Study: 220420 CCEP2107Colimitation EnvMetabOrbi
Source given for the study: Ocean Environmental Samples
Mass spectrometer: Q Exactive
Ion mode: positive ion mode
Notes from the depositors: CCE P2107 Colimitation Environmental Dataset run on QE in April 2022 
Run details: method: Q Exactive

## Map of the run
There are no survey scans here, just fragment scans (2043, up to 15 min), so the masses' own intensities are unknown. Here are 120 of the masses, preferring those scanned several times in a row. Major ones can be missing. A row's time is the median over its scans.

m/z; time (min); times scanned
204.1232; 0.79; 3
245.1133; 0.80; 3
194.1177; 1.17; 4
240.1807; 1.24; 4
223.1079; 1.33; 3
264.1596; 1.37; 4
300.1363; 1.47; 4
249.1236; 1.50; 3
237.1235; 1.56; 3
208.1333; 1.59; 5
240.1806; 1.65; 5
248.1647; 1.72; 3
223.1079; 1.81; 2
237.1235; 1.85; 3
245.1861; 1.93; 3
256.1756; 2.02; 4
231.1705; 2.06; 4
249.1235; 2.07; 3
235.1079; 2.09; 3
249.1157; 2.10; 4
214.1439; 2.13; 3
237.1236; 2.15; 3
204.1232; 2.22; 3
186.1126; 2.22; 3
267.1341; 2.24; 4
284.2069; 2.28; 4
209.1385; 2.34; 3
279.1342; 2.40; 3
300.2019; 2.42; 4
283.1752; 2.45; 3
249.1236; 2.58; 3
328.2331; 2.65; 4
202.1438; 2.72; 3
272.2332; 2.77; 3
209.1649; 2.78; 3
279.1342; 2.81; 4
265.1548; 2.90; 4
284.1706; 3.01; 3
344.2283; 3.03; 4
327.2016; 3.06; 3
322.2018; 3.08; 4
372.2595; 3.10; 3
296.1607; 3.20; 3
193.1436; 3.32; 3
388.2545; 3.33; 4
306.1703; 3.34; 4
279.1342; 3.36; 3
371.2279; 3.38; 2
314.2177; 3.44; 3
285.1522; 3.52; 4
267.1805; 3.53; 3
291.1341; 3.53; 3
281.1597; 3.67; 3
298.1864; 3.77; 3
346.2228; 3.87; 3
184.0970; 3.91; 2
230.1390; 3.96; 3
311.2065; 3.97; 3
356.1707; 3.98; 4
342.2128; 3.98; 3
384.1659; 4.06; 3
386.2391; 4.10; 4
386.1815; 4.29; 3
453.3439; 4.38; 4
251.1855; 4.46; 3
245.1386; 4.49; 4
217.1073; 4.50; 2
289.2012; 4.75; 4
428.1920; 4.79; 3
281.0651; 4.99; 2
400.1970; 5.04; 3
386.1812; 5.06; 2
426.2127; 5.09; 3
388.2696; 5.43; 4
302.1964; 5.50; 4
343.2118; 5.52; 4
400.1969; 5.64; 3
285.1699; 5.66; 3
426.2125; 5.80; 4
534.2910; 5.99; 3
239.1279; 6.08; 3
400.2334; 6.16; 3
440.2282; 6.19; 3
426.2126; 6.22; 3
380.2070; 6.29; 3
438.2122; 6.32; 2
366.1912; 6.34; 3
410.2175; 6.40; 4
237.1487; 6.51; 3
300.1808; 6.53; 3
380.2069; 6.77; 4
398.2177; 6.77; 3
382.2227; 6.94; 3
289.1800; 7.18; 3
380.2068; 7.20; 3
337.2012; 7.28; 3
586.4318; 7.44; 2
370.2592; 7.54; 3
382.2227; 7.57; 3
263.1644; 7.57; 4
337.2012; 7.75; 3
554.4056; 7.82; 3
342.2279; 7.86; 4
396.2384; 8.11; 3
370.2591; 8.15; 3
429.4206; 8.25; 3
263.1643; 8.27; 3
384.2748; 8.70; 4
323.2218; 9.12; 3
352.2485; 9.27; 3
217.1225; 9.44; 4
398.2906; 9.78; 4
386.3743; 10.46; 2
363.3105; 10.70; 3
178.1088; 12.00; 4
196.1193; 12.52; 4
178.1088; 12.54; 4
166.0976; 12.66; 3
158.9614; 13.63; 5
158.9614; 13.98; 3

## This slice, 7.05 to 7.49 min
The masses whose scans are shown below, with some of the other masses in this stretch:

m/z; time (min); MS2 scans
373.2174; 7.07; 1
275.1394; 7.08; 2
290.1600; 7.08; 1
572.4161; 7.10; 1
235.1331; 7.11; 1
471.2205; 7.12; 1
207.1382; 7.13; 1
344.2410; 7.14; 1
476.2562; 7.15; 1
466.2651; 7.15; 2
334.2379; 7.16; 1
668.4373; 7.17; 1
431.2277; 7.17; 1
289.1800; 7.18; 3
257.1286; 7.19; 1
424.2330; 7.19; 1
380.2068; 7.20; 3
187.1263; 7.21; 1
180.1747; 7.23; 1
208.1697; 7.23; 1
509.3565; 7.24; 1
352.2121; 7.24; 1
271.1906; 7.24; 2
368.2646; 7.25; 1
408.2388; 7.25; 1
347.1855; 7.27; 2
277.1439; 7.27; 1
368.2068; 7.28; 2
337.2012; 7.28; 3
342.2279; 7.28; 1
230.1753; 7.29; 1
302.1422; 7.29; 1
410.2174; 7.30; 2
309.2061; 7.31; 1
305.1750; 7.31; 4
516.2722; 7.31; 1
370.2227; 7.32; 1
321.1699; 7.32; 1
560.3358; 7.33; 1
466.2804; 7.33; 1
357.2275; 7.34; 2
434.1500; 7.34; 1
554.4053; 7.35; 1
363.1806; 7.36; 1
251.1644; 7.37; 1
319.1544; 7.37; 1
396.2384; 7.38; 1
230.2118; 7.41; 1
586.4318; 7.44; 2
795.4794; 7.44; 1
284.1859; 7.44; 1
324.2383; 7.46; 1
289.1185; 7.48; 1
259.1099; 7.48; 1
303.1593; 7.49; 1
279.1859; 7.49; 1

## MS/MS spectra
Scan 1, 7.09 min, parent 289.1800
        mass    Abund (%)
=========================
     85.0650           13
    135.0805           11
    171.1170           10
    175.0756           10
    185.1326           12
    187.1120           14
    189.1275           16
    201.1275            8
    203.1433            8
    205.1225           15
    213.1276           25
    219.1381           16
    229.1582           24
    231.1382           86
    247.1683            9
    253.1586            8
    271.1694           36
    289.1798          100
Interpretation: Ion formula C18H25O3+; adduct and structure open.
Assigned peaks: 85.0650 C5H9O+ | 135.0805 C9H11O+ | 171.1170 C13H15+ | 175.0756 C11H11O2+ | 185.1326 C14H17+ | 187.1120 C13H15O+ | 189.1275 C13H17O+ | 201.1275 C14H17O+ (loss of C4H8O2) | 203.1433 C14H19O+ (loss of C4H6O2) | 205.1225 C13H17O2+ (loss of C5H8O) | 213.1276 C15H17O+ (loss of C3H8O2) | 219.1381 C14H19O2+ (loss of C4H6O) | 229.1582 C16H21O+ (loss of C2H4O2) | 231.1382 C15H19O2+ (loss of C3H6O) | 253.1586 C18H21O+ (loss of 2 H2O) | 271.1694 C18H23O2+ (loss of H2O) | 289.1798 C18H25O3+ precursor

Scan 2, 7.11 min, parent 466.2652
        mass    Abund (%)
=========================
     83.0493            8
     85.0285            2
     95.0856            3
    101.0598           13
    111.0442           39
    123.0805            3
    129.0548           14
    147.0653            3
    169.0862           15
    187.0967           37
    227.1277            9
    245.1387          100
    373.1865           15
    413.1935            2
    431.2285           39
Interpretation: Likely formula C21H36O10 ([M+NH4]+, ion C21H40NO10+).
Assigned peaks: 83.0493 C5H7O+ | 101.0598 C5H9O2+ | 111.0442 C6H7O2+ | 129.0548 C6H9O3+ | 169.0862 C9H13O3+ | 187.0967 C9H15O4+ | 227.1277 C12H19O4+ | 245.1387 C12H21O5+ | 373.1865 C18H29O8+ | 431.2285 C21H35O9+ (loss of H2O + NH3)

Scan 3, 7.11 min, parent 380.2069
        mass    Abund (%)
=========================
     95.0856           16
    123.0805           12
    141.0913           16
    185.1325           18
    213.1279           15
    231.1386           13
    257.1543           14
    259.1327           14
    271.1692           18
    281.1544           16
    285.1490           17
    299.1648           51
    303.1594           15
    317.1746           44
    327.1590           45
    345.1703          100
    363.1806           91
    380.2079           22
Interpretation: Likely formula C20H26O6 ([M+NH4]+, ion C20H30NO6+).
Assigned peaks: 95.0856 C7H11+ | 123.0805 C8H11O+ | 141.0913 C8H13O2+ | 185.1325 C14H17+ | 213.1279 C15H17O+ | 231.1386 C15H19O2+ | 257.1543 C17H21O2+ | 259.1327 C16H19O3+ | 271.1692 C18H23O2+ | 281.1544 C19H21O2+ | 285.1490 C18H21O3+ | 299.1648 C19H23O3+ | 303.1594 C18H23O4+ (loss of C2H7NO2) | 317.1746 C19H25O4+ (loss of CH5NO2) | 327.1590 C20H23O4+ (loss of 2 H2O + NH3) | 345.1703 C20H25O5+ (loss of H2O + NH3) | 363.1806 C20H27O6+ (loss of NH3) | 380.2079 C20H30NO6+ precursor

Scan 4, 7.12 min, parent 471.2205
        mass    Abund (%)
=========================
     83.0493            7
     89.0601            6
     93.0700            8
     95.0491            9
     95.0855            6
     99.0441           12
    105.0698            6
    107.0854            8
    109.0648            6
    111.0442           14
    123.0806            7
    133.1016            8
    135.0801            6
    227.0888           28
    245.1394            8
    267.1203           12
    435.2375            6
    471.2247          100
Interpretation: Appears at about the same time as scan 2, and together they fit one molecule, C21H36O10, as [M+NH4]+ there and [M+Na]+ here. Going by this scan only: Small ions: 135.0801 C9H11O+, 123.0806 C8H11O+, 111.0442 C6H7O2+, 109.0648 C7H9O+, 107.0854 C8H11+, 105.0698 C8H9+, 99.0441 C5H7O2+, 95.0855 C7H11+, 95.0491 C6H7O+, 93.0700 C7H9+, 89.0601 C4H9O2+, 83.0493 C5H7O+. Formula candidates: C27H35O5S+ 0.28; C21H36NaO10+ 0.17.

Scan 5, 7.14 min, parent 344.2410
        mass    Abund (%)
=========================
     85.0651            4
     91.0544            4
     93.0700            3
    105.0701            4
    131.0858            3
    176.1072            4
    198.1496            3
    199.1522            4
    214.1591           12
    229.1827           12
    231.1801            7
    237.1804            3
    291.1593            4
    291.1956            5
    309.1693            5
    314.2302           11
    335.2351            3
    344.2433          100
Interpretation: Losses from the precursor: CH2O to 314.2302. Small ions: 131.0858 C10H11+, 105.0701 C8H9+, 93.0700 C7H9+, 91.0544 C7H7+, 85.0651 C5H9O+.

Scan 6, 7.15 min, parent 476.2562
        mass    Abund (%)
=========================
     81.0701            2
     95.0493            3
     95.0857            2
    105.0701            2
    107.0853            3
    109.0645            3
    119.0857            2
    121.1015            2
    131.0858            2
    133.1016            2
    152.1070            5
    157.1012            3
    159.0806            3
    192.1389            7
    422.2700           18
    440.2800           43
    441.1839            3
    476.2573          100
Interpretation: Losses from the precursor: HCl to 440.2800. Small ions: 157.1012 C12H13+, 152.1070 C9H14NO+, 131.0858 C10H11+, 119.0857 C9H11+, 109.0645 C7H9O+, 107.0853 C8H11+, 105.0701 C8H9+, 95.0857 C7H11+, 95.0493 C6H7O+, 81.0701 C6H9+.

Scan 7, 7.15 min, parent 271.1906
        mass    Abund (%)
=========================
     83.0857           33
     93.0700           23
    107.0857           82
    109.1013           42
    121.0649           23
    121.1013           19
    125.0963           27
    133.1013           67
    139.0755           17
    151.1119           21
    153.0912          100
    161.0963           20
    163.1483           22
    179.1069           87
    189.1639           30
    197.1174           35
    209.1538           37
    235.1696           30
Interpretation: Likely formula C15H26O4 ([M+H]+, ion C15H27O4+).
Assigned peaks: 83.0857 C6H11+ | 93.0700 C7H9+ | 107.0857 C8H11+ | 109.1013 C8H13+ | 121.0649 C8H9O+ | 125.0963 C8H13O+ | 139.0755 C8H11O2+ | 151.1119 C10H15O+ | 153.0912 C9H13O2+ | 163.1483 C12H19+ | 189.1639 C14H21+ | 197.1174 C11H17O3+ (loss of C4H10O) | 209.1538 C13H21O2+ (loss of C2H6O2) | 235.1696 C15H23O2+ (loss of 2 H2O)

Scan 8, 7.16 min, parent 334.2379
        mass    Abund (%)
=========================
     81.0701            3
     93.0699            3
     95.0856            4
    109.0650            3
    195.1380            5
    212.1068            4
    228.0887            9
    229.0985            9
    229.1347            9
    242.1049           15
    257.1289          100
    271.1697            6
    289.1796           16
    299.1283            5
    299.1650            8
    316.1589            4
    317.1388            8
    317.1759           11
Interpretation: Likely formula C20H28O3 ([M+NH4]+, ion C20H32NO3+). Some main peaks are unassigned, so the spectrum may be mixed.

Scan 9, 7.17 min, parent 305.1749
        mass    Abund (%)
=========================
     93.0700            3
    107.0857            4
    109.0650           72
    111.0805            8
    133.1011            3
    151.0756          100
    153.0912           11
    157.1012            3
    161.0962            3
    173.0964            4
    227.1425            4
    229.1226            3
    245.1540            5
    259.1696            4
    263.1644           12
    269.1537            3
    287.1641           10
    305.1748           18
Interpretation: Ion formula C18H25O4+; adduct and structure open.
Assigned peaks: 109.0650 C7H9O+ | 111.0805 C7H11O+ | 151.0756 C9H11O2+ | 153.0912 C9H13O2+ | 173.0964 C12H13O+ | 245.1540 C16H21O2+ (loss of C2H4O2) | 263.1644 C16H23O3+ (loss of C2H2O) | 287.1641 C18H23O3+ (loss of H2O) | 305.1748 C18H25O4+ precursor

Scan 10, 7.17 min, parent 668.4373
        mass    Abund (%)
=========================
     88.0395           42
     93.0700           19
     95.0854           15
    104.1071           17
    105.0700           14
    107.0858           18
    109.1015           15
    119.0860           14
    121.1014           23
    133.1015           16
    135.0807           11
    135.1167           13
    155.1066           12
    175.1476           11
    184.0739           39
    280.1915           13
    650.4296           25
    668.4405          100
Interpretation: Small ions: 155.1066 C9H15O2+, 135.1167 C10H15+, 135.0807 C9H11O+, 119.0860 C9H11+, 109.1015 C8H13+, 107.0858 C8H11+, 105.0700 C8H9+, 104.1071 C5H14NO+, 95.0854 C7H11+, 93.0700 C7H9+, 88.0395 C3H6NO2+.

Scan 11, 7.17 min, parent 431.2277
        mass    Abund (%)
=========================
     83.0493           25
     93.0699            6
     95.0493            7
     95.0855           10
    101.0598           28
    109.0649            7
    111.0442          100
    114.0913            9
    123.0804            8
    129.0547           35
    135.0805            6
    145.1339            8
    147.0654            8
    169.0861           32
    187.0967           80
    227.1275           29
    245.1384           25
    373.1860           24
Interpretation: Appears at about the same time as scan 2, and the two masses fit one molecule, C21H36O10, as [M+NH4]+ there and [M+H-H2O]+ here. So this ion is probably C21H35O9+.
Assigned peaks: 83.0493 C5H7O+ | 93.0699 C7H9+ | 95.0493 C6H7O+ | 95.0855 C7H11+ | 101.0598 C5H9O2+ | 109.0649 C7H9O+ | 111.0442 C6H7O2+ | 123.0804 C8H11O+ | 129.0547 C6H9O3+ | 135.0805 C9H11O+ | 147.0654 C6H11O4+ | 169.0861 C9H13O3+ | 187.0967 C9H15O4+ | 227.1275 C12H19O4+ | 245.1384 C12H21O5+ | 373.1860 C18H29O8+ (loss of C3H6O)

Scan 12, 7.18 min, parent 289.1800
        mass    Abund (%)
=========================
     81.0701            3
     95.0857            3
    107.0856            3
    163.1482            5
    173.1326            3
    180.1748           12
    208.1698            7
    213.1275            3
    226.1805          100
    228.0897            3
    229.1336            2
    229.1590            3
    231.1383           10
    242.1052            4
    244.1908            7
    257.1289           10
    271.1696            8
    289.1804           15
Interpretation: Best ion formula, uncertain: C18H25O3+. Some main peaks are unassigned, so the spectrum may be mixed.

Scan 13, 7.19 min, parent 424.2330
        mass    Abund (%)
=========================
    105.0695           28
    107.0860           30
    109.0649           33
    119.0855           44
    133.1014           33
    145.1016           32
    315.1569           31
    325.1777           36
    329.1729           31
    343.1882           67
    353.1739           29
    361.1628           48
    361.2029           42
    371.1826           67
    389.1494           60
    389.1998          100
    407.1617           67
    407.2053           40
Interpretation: Ion formula C22H34NO7+; adduct and structure open. This scan alone may not settle the call.

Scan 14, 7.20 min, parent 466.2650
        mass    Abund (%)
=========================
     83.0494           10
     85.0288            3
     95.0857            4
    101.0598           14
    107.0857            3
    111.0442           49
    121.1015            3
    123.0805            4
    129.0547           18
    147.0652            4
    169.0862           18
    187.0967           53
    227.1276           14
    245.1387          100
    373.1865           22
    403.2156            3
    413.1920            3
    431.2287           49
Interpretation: Likely formula C21H36O10 ([M+NH4]+, ion C21H40NO10+).
Assigned peaks: 83.0494 C5H7O+ | 95.0857 C7H11+ | 101.0598 C5H9O2+ | 111.0442 C6H7O2+ | 123.0805 C8H11O+ | 129.0547 C6H9O3+ | 147.0652 C6H11O4+ | 169.0862 C9H13O3+ | 187.0967 C9H15O4+ | 227.1276 C12H19O4+ | 245.1387 C12H21O5+ | 373.1865 C18H29O8+ | 431.2287 C21H35O9+ (loss of H2O + NH3)

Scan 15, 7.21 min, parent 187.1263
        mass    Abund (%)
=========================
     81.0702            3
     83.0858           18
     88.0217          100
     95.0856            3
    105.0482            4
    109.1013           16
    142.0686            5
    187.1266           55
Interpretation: Tentatively 3-cyclohexyl-1,1-dimethylthiourea, CN(C)C(=S)NC1CCCCC1 (C9H18N2S, [M+H]+).
Candidates for C9H18N2S [M+H]+, with the chance of each: 3-cyclohexyl-1,1-dimethylthiourea, CN(C)C(=S)NC1CCCCC1 0.59 | not listed 0.41
Assigned peaks: 83.0858 C6H11+ | 88.0217 C3H6NS+ (loss of C6H13N) | 109.1013 C8H13+ (loss of CH6N2S) | 142.0686 C7H12NS+ (loss of C2H7N) | 187.1266 C9H19N2S+ precursor

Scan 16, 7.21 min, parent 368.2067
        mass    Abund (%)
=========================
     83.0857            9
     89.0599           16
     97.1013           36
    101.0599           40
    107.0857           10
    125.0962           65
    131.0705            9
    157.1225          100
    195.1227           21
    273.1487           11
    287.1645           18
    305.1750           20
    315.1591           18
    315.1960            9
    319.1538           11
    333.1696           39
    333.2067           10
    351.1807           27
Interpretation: Likely formula C19H26O6 ([M+NH4]+, ion C19H30NO6+).
Assigned peaks: 83.0857 C6H11+ | 89.0599 C4H9O2+ | 97.1013 C7H13+ | 101.0599 C5H9O2+ | 107.0857 C8H11+ | 125.0962 C8H13O+ | 131.0705 C6H11O3+ | 157.1225 C9H17O2+ | 195.1227 C8H19O5+ | 273.1487 C17H21O3+ | 287.1645 C18H23O3+ | 305.1750 C18H25O4+ (loss of CH5NO2) | 315.1591 C19H23O4+ (loss of 2 H2O + NH3) | 319.1538 C18H23O5+ | 333.1696 C19H25O5+ (loss of H2O + NH3) | 351.1807 C19H27O6+ (loss of NH3)

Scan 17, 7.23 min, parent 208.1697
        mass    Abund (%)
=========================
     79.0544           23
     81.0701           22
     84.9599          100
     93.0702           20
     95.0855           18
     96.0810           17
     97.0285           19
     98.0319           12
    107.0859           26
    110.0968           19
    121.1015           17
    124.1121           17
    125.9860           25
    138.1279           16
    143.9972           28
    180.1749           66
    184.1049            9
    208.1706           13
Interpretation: Best ion formula, uncertain: C13H22NO+.
Candidates for C13H23NO2 [M+H-H2O]+, with the chance of each: 12-cyanododecanoic acid, N#CCCCCCCCCCCCC(=O)O 0.10 | not listed 0.90
Assigned peaks: 79.0544 C6H7+ | 81.0701 C6H9+ | 93.0702 C7H9+ | 95.0855 C7H11+ | 96.0810 C6H10N+ | 107.0859 C8H11+ | 110.0968 C7H12N+ (loss of C6H10O) | 124.1121 C8H14N+ (loss of C5H8O) | 138.1279 C9H16N+ (loss of C4H6O) | 180.1749 C12H22N+ (loss of CO) | 208.1706 C13H22NO+ precursor

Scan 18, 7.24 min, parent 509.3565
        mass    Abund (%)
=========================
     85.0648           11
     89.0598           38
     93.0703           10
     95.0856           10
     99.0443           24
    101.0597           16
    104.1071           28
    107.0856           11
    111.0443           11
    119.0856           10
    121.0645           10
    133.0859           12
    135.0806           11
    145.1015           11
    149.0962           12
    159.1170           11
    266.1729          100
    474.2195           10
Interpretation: Best ion formula, uncertain: C26H50N2NaO6+. Another ion of the same compound would help confirm this.
Assigned peaks: 85.0648 C5H9O+ | 93.0703 C7H9+ | 95.0856 C7H11+ | 99.0443 C5H7O2+ | 101.0597 C5H9O2+ | 104.1071 C5H14NO+ | 107.0856 C8H11+ | 111.0443 C6H7O2+ | 119.0856 C9H11+ | 121.0645 C8H9O+ | 135.0806 C9H11O+ | 145.1015 C11H13+ | 149.0962 C10H13O+ | 159.1170 C12H15+ | 266.1729 C13H25NNaO3+

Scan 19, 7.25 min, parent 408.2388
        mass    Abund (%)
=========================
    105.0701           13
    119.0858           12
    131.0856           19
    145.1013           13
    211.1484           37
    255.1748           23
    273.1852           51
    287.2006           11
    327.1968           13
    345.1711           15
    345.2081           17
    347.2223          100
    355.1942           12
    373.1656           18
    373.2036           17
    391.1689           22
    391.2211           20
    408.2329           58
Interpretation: Small ions: 145.1013 C11H13+, 131.0856 C10H11+, 119.0858 C9H11+, 105.0701 C8H9+. Formula candidates: C22H34NO6+ 0.46.

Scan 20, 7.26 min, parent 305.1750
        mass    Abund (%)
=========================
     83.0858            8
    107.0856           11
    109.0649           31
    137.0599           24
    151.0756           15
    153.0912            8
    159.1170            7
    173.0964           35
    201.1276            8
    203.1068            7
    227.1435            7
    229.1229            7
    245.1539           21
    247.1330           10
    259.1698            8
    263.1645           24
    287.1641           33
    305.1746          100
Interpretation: Ion formula C18H25O4+; adduct and structure open.
Assigned peaks: 83.0858 C6H11+ | 107.0856 C8H11+ | 109.0649 C7H9O+ | 137.0599 C8H9O2+ | 151.0756 C9H11O2+ | 153.0912 C9H13O2+ | 159.1170 C12H15+ | 173.0964 C12H13O+ | 201.1276 C14H17O+ | 203.1068 C13H15O2+ | 227.1435 C16H19O+ (loss of C2H6O3) | 229.1229 C15H17O2+ (loss of C3H8O2) | 245.1539 C16H21O2+ (loss of C2H4O2) | 247.1330 C15H19O3+ (loss of C3H6O) | 259.1698 C17H23O2+ (loss of CH2O2) | 263.1645 C16H23O3+ (loss of C2H2O) | 287.1641 C18H23O3+ (loss of H2O) | 305.1746 C18H25O4+ precursor

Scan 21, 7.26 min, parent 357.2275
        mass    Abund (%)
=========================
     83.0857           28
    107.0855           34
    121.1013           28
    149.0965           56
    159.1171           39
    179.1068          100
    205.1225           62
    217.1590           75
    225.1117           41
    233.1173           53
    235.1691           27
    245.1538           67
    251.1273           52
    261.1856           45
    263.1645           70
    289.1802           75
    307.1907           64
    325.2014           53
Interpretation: Likely formula C19H32O6 ([M+H]+, ion C19H33O6+).
Assigned peaks: 83.0857 C6H11+ | 107.0855 C8H11+ | 149.0965 C10H13O+ | 159.1171 C12H15+ | 179.1068 C11H15O2+ | 225.1117 C12H17O4+ | 235.1691 C15H23O2+ | 245.1538 C16H21O2+ | 261.1856 C17H25O2+ | 263.1645 C16H23O3+ | 289.1802 C18H25O3+ | 307.1907 C18H27O4+ | 325.2014 C18H29O5+ (loss of CH4O)

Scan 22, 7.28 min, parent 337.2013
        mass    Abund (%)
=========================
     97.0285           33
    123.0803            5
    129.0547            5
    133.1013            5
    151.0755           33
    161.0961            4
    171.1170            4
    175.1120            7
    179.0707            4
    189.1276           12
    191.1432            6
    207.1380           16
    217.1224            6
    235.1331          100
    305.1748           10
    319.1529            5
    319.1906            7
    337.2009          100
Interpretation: Ion formula C19H29O5+; adduct and structure open.
Assigned peaks: 97.0285 C5H5O2+ | 123.0803 C8H11O+ | 129.0547 C6H9O3+ | 151.0755 C9H11O2+ | 161.0961 C11H13O+ | 171.1170 C13H15+ | 175.1120 C12H15O+ | 179.0707 C10H11O3+ | 189.1276 C13H17O+ | 191.1432 C13H19O+ | 207.1380 C13H19O2+ | 217.1224 C14H17O2+ | 235.1331 C14H19O3+ | 305.1748 C18H25O4+ (loss of CH4O) | 319.1906 C19H27O4+ (loss of H2O) | 337.2009 C19H29O5+ precursor

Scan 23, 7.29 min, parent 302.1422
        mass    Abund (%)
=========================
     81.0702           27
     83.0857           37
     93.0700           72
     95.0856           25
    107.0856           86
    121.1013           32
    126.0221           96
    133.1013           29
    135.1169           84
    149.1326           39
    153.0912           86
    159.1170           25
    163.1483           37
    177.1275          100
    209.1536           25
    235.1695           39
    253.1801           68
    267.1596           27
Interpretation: Ion formula C14H24NO4S+; adduct and structure open.
Assigned peaks: 81.0702 C6H9+ | 83.0857 C6H11+ | 93.0700 C7H9+ | 95.0856 C7H11+ | 107.0856 C8H11+ | 126.0221 C2H8NO3S+ | 135.1169 C10H15+ | 149.1326 C11H17+ | 153.0912 C9H13O2+ | 159.1170 C12H15+ | 163.1483 C12H19+ | 177.1275 C12H17O+ | 209.1536 C13H21O2+ (loss of CH3NO2S)

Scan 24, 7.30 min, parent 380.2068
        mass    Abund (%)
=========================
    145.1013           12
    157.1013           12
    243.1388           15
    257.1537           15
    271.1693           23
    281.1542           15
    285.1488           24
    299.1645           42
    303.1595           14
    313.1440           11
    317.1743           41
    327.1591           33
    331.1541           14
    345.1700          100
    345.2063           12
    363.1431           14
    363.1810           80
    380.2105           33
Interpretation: Likely formula C20H26O6 ([M+NH4]+, ion C20H30NO6+).
Assigned peaks: 145.1013 C11H13+ | 157.1013 C12H13+ | 243.1388 C16H19O2+ | 257.1537 C17H21O2+ | 271.1693 C18H23O2+ | 281.1542 C19H21O2+ | 285.1488 C18H21O3+ | 299.1645 C19H23O3+ | 303.1595 C18H23O4+ (loss of C2H7NO2) | 313.1440 C19H21O4+ | 317.1743 C19H25O4+ (loss of CH5NO2) | 327.1591 C20H23O4+ (loss of 2 H2O + NH3) | 331.1541 C19H23O5+ | 345.1700 C20H25O5+ (loss of H2O + NH3) | 363.1810 C20H27O6+ (loss of NH3) | 380.2105 C20H30NO6+ precursor

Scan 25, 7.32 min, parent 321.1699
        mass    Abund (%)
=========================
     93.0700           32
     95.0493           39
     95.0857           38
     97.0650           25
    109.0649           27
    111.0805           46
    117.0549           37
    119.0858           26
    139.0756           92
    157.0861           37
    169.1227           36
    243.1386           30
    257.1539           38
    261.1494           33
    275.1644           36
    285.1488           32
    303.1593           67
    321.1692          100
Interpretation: Ion formula C18H25O5+; adduct and structure open.
Assigned peaks: 93.0700 C7H9+ | 95.0493 C6H7O+ | 95.0857 C7H11+ | 97.0650 C6H9O+ | 109.0649 C7H9O+ | 111.0805 C7H11O+ | 117.0549 C5H9O3+ | 119.0858 C9H11+ | 139.0756 C8H11O2+ | 157.0861 C8H13O3+ | 169.1227 C10H17O2+ | 243.1386 C16H19O2+ (loss of C2H6O3) | 257.1539 C17H21O2+ (loss of CH2O2 + H2O) | 261.1494 C16H21O3+ (loss of C2H4O2) | 275.1644 C17H23O3+ (loss of CH2O2) | 285.1488 C18H21O3+ (loss of 2 H2O) | 303.1593 C18H23O4+ (loss of H2O) | 321.1692 C18H25O5+ precursor

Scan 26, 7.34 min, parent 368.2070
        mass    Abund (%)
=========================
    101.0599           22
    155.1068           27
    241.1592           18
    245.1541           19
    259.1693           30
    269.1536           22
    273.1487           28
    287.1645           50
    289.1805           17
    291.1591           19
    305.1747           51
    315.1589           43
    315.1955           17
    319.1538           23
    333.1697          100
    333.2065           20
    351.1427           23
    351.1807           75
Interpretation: Likely formula C19H26O6 ([M+NH4]+, ion C19H30NO6+).
Assigned peaks: 101.0599 C5H9O2+ | 155.1068 C9H15O2+ | 241.1592 C17H21O+ | 245.1541 C16H21O2+ | 259.1693 C17H23O2+ | 269.1536 C18H21O2+ | 273.1487 C17H21O3+ | 287.1645 C18H23O3+ | 289.1805 C18H25O3+ (loss of CH5NO3) | 291.1591 C17H23O4+ (loss of C2H7NO2) | 305.1747 C18H25O4+ (loss of CH5NO2) | 315.1589 C19H23O4+ (loss of 2 H2O + NH3) | 319.1538 C18H23O5+ | 333.1697 C19H25O5+ (loss of H2O + NH3) | 351.1807 C19H27O6+ (loss of NH3)

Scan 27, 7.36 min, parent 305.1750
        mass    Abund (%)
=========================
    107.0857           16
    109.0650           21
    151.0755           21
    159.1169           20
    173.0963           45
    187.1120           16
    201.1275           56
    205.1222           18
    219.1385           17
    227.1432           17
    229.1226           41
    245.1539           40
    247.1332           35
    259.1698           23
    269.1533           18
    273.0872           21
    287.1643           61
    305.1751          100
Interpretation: Ion formula C18H25O4+; adduct and structure open.
Assigned peaks: 107.0857 C8H11+ | 109.0650 C7H9O+ | 151.0755 C9H11O2+ | 159.1169 C12H15+ | 173.0963 C12H13O+ | 187.1120 C13H15O+ | 201.1275 C14H17O+ | 205.1222 C13H17O2+ | 219.1385 C14H19O2+ (loss of C4H6O2) | 227.1432 C16H19O+ (loss of C2H6O3) | 229.1226 C15H17O2+ (loss of C3H8O2) | 245.1539 C16H21O2+ (loss of C2H4O2) | 247.1332 C15H19O3+ (loss of C3H6O) | 259.1698 C17H23O2+ (loss of CH2O2) | 269.1533 C18H21O2+ (loss of 2 H2O) | 287.1643 C18H23O3+ (loss of H2O) | 305.1751 C18H25O4+ precursor

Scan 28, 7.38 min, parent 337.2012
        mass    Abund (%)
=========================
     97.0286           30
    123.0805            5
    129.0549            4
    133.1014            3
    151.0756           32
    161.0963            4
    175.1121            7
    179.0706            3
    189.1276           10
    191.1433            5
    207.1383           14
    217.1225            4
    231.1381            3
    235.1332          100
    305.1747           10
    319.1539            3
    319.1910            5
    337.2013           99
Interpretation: Likely formula C19H28O5 ([M+H]+, ion C19H29O5+).
Assigned peaks: 97.0286 C5H5O2+ | 123.0805 C8H11O+ | 129.0549 C6H9O3+ | 151.0756 C9H11O2+ | 161.0963 C11H13O+ | 175.1121 C12H15O+ | 189.1276 C13H17O+ | 191.1433 C13H19O+ | 207.1383 C13H19O2+ | 217.1225 C14H17O2+ | 235.1332 C14H19O3+ | 305.1747 C18H25O4+ (loss of CH4O) | 319.1910 C19H27O4+ (loss of H2O) | 337.2013 C19H29O5+ precursor

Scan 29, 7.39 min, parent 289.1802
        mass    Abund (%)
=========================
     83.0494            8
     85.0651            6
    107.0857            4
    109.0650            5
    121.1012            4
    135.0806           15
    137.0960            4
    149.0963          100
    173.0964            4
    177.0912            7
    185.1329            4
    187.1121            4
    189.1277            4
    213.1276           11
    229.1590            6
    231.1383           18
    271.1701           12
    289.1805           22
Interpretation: Ion formula C18H25O3+; adduct and structure open.
Assigned peaks: 83.0494 C5H7O+ | 85.0651 C5H9O+ | 109.0650 C7H9O+ | 135.0806 C9H11O+ | 137.0960 C9H13O+ | 149.0963 C10H13O+ | 173.0964 C12H13O+ | 177.0912 C11H13O2+ | 187.1121 C13H15O+ | 189.1277 C13H17O+ | 213.1276 C15H17O+ (loss of C3H8O2) | 229.1590 C16H21O+ (loss of C2H4O2) | 231.1383 C15H19O2+ (loss of C3H6O) | 271.1701 C18H23O2+ (loss of H2O) | 289.1805 C18H25O3+ precursor

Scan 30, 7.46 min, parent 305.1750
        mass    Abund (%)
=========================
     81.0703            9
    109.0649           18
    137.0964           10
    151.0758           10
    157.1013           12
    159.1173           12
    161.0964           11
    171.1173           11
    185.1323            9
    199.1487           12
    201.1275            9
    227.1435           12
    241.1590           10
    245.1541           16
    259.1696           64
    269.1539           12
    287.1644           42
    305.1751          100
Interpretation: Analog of parthenolide (C=C1C(=O)OC2C1CCC(C)=CCCC1(C)OC21); mass difference +56.0262, +C3H4O. Likely C18H24O4, observed as [M+H]+. The formula is firmer than the structure.
Assigned peaks: 81.0703 C6H9+ | 109.0649 C7H9O+ | 137.0964 C9H13O+ | 151.0758 C9H11O2+ | 157.1013 C12H13+ | 159.1173 C12H15+ | 161.0964 C11H13O+ | 171.1173 C13H15+ | 185.1323 C14H17+ | 201.1275 C14H17O+ | 227.1435 C16H19O+ (loss of C2H6O3) | 241.1590 C17H21O+ (loss of CH2O2 + H2O) | 245.1541 C16H21O2+ (loss of C2H4O2) | 259.1696 C17H23O2+ (loss of CH2O2) | 269.1539 C18H21O2+ (loss of 2 H2O) | 287.1644 C18H23O3+ (loss of H2O) | 305.1751 C18H25O4+ precursor

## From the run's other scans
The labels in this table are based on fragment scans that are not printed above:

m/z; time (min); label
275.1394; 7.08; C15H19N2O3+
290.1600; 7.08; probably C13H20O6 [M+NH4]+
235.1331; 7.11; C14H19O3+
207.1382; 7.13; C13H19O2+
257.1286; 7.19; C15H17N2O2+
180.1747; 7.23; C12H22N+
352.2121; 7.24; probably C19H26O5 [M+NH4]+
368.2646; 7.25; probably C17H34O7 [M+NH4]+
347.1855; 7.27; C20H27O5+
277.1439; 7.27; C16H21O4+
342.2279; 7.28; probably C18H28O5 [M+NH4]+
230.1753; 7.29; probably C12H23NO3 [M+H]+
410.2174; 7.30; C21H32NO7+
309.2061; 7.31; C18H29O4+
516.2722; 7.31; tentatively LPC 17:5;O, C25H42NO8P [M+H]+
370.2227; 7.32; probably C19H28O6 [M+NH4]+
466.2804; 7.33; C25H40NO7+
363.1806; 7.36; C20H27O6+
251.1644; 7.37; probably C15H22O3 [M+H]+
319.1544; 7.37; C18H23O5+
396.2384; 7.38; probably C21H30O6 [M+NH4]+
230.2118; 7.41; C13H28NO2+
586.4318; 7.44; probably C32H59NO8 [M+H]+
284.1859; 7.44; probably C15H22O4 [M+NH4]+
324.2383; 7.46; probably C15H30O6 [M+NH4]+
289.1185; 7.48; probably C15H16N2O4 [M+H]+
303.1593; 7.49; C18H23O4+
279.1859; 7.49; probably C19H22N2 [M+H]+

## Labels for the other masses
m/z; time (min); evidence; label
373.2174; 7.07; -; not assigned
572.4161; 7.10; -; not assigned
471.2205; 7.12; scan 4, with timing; probably [M+Na]+ of the molecule that gives 466.2651 (C21H36O10)
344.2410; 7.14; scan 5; not assigned
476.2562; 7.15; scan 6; not assigned
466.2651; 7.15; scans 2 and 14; probably C21H36O10 [M+NH4]+
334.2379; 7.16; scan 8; probably C20H28O3 [M+NH4]+ (the spectrum may be mixed)
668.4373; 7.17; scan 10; not assigned
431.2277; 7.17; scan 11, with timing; probably [M+H-H2O]+ of the molecule that gives 466.2651 (C21H36O10)
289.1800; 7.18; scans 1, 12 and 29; C18H25O3+
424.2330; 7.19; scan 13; probably C22H34NO7+
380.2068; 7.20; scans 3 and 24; probably C20H26O6 [M+NH4]+
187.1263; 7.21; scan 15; tentatively 3-cyclohexyl-1,1-dimethylthiourea, C9H18N2S [M+H]+
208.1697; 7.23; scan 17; tentatively C13H22NO+
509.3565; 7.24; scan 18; tentatively C26H50N2NaO6+
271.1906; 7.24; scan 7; probably C15H26O4 [M+H]+
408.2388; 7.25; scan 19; not assigned
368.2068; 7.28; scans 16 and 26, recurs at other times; probably C19H26O6 [M+NH4]+ (perhaps background, or a peak's tail)
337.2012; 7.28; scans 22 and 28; probably C19H28O5 [M+H]+
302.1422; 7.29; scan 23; C14H24NO4S+
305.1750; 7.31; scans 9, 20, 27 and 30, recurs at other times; probably C18H24O4 [M+H]+ (perhaps background, or a peak's tail)
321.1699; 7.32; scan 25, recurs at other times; C18H25O5+ (perhaps background, or a peak's tail)
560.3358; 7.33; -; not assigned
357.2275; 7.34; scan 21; probably C19H32O6 [M+H]+
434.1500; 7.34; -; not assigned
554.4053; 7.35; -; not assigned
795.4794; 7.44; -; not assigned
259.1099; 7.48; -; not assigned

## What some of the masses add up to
- At 7.15 min, 3 masses probably come from one molecule, C21H36O10: 466.2651 [M+NH4]+, 471.2205 [M+Na]+ and 431.2277 [M+H-H2O]+.